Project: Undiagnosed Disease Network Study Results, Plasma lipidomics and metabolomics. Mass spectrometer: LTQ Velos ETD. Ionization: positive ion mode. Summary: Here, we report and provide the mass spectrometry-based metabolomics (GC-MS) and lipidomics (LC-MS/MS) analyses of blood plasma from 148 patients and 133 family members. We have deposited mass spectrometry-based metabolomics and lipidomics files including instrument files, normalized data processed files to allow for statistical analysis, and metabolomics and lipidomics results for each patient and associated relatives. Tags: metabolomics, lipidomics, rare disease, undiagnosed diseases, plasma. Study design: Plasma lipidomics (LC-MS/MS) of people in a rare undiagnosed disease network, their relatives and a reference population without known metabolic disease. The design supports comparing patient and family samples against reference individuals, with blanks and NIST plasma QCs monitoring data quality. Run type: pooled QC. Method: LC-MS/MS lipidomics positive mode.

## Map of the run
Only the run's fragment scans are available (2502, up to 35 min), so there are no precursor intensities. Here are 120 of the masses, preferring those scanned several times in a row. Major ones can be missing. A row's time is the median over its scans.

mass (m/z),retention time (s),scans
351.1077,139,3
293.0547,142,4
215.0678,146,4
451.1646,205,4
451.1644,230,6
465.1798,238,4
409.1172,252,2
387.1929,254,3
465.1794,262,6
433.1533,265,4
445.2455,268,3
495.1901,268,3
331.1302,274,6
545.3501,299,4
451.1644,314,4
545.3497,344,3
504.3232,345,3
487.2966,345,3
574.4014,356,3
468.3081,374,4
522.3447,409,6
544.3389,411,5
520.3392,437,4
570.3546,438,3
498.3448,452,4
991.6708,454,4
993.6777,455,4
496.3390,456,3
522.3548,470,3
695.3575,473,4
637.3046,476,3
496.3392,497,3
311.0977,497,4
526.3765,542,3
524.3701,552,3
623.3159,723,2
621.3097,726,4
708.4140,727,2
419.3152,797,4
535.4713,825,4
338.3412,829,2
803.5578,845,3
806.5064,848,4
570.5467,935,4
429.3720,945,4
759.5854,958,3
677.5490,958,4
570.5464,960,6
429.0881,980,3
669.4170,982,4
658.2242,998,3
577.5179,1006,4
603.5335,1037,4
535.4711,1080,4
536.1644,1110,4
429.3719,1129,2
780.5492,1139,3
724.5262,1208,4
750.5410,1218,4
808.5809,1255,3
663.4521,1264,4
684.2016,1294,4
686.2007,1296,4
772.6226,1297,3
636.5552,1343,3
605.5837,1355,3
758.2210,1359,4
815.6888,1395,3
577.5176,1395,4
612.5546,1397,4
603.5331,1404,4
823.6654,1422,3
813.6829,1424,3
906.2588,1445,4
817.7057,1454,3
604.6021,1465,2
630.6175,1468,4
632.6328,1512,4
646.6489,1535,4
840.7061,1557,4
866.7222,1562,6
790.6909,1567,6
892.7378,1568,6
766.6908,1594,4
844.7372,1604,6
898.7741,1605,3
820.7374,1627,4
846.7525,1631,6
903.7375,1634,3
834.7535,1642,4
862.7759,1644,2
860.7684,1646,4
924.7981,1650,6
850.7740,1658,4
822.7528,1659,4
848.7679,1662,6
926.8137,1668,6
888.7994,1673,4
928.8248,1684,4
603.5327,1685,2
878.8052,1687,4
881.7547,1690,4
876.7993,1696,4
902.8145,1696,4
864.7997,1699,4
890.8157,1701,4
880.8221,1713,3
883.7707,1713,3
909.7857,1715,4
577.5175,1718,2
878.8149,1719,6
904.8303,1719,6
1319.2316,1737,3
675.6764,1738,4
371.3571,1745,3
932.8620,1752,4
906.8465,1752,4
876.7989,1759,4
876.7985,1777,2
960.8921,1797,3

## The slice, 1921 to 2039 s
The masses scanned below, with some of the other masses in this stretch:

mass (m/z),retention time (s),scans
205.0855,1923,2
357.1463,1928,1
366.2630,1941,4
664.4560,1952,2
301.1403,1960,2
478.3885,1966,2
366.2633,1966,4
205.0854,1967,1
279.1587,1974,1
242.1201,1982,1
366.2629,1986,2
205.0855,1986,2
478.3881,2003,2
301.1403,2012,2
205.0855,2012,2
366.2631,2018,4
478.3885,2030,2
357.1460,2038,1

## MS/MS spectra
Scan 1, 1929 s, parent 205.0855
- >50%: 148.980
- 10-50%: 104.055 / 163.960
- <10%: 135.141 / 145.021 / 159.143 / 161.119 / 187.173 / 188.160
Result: Ion formula probably C12H13O3+. A better scan would help confirm this. Much of the strong signal is not assigned to this ion.

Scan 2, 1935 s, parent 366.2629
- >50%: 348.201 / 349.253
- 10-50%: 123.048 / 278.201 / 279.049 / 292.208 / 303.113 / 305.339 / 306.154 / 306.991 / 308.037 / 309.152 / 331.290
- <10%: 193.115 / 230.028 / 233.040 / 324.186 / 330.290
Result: Ion formula probably C21H36NO4+. Much of the strong signal is not assigned to this ion.

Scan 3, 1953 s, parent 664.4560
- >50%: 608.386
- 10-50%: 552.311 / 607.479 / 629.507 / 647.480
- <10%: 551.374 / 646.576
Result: Ion formula probably C42H64O4P+. The selected precursor is its M+1 isotope peak.

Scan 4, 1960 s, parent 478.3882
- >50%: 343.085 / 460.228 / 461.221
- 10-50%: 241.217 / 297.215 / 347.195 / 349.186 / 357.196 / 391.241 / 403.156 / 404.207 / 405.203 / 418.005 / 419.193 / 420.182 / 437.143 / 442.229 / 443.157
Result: Ion formula probably C29H52NO4+. Much of the strong signal is not assigned to this ion.

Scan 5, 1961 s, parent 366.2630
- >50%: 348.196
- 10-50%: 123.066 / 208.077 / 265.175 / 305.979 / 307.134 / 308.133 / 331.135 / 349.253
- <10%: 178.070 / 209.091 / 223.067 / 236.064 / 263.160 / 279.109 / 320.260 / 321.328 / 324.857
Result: Ion formula probably C21H36NO4+. Much of the strong signal is not assigned to this ion.

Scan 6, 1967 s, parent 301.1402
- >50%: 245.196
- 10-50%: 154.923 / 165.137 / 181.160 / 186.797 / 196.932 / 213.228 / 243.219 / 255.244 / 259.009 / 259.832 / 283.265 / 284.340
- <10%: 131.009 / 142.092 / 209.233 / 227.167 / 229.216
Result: Ion formula probably C16H22NaO4+. A better scan would help confirm this.

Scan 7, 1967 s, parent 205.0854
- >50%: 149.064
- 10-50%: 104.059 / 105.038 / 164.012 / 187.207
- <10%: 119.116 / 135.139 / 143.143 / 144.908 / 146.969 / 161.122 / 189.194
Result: Ion formula probably C12H13O3+. A better scan would help confirm this. Much of the strong signal is not assigned to this ion.

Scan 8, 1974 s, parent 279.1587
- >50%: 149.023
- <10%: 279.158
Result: Ion C16H23O4+, likely [M+H]+ of C16H22O4; structure open. Class: Benzene and substituted derivatives.
Ranked candidates for C16H22O4 [M+H]+: Dibutyl phthalate, CCCCOC(=O)c1ccccc1C(=O)OCCCC: 0.29; Diisobutyl phthalate, CC(C)COC(=O)c1ccccc1C(=O)OCC(C)C: 0.07; Octyl hydrogen phthalate, CCCCCCCCOC(=O)c1ccccc1C(=O)O: 0.07; other: 0.57
Peak assignments: 149.023 C8H5O3+; 279.158 C16H23O4+ precursor

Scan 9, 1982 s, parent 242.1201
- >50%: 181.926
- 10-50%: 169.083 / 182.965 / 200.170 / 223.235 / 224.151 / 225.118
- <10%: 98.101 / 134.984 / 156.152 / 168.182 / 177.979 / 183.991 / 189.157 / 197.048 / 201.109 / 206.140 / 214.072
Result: Ion formula probably C12H20NO2S+. A better scan would help confirm this. Much of the strong signal is not assigned to this ion.

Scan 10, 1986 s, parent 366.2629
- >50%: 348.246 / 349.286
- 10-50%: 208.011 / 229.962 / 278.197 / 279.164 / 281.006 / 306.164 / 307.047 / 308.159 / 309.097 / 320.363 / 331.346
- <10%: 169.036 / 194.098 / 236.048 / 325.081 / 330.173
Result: Ion formula probably C21H36NO4+. A better scan would help confirm this. Much of the strong signal is not assigned to this ion.

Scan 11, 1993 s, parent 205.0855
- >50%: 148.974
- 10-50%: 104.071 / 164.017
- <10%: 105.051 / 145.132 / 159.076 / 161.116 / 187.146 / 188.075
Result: Ion formula probably C12H13O3+. A better scan would help confirm this. Much of the strong signal is not assigned to this ion.

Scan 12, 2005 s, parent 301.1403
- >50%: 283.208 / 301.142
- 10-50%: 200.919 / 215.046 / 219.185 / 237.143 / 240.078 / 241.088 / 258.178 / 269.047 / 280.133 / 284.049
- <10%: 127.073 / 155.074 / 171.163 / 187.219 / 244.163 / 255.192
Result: Ion formula probably C16H22NaO4+. A better scan would help confirm this.

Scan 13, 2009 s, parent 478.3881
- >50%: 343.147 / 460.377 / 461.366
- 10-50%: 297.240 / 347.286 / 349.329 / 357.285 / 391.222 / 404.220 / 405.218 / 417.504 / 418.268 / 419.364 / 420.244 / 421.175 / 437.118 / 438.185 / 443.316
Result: Ion formula probably C29H52NO4+. Much of the strong signal is not assigned to this ion.

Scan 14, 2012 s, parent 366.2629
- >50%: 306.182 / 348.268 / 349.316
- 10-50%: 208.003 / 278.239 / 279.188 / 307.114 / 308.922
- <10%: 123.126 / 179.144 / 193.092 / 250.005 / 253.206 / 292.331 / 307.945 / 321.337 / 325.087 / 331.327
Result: Ion formula probably C21H36NO4+. Much of the strong signal is not assigned to this ion.

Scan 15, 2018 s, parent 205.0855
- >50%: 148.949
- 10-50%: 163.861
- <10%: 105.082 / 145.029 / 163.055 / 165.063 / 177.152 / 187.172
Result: Ion formula probably C12H13O3+. A better scan would help confirm this. Much of the strong signal is not assigned to this ion.

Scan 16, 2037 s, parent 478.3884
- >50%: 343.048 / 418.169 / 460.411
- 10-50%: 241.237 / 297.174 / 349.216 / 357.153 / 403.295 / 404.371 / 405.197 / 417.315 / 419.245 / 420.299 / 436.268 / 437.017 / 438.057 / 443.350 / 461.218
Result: Ion formula probably C29H52NO4+. Much of the strong signal is not assigned to this ion.

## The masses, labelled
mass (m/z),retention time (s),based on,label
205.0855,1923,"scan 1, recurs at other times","tentatively C12H13O3+ (the spectrum may be mixed) (perhaps background, or a peak's tail)"
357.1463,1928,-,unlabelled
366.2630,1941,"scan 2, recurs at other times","tentatively C21H36NO4+ (the spectrum may be mixed) (perhaps background, or a peak's tail)"
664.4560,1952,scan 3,perhaps an isotope peak of C42H64O4P+
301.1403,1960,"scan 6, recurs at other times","tentatively C16H22NaO4+ (perhaps background, or a peak's tail)"
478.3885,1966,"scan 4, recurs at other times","tentatively C29H52NO4+ (the spectrum may be mixed) (perhaps background, or a peak's tail)"
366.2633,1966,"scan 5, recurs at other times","tentatively C21H36NO4+ (the spectrum may be mixed) (perhaps background, or a peak's tail)"
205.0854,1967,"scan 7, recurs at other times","tentatively C12H13O3+ (the spectrum may be mixed) (perhaps background, or a peak's tail)"
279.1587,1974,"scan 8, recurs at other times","probably C16H22O4 [M+H]+ (perhaps background, or a peak's tail)"
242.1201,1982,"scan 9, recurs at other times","tentatively C12H20NO2S+ (the spectrum may be mixed) (perhaps background, or a peak's tail)"
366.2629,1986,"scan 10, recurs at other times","tentatively C21H36NO4+ (the spectrum may be mixed) (perhaps background, or a peak's tail)"
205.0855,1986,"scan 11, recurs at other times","tentatively C12H13O3+ (the spectrum may be mixed) (perhaps background, or a peak's tail)"
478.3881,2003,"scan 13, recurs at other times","tentatively C29H52NO4+ (the spectrum may be mixed) (perhaps background, or a peak's tail)"
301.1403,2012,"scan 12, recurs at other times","tentatively C16H22NaO4+ (perhaps background, or a peak's tail)"
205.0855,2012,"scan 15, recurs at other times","tentatively C12H13O3+ (the spectrum may be mixed) (perhaps background, or a peak's tail)"
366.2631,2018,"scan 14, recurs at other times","tentatively C21H36NO4+ (the spectrum may be mixed) (perhaps background, or a peak's tail)"
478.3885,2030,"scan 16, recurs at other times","tentatively C29H52NO4+ (the spectrum may be mixed) (perhaps background, or a peak's tail)"
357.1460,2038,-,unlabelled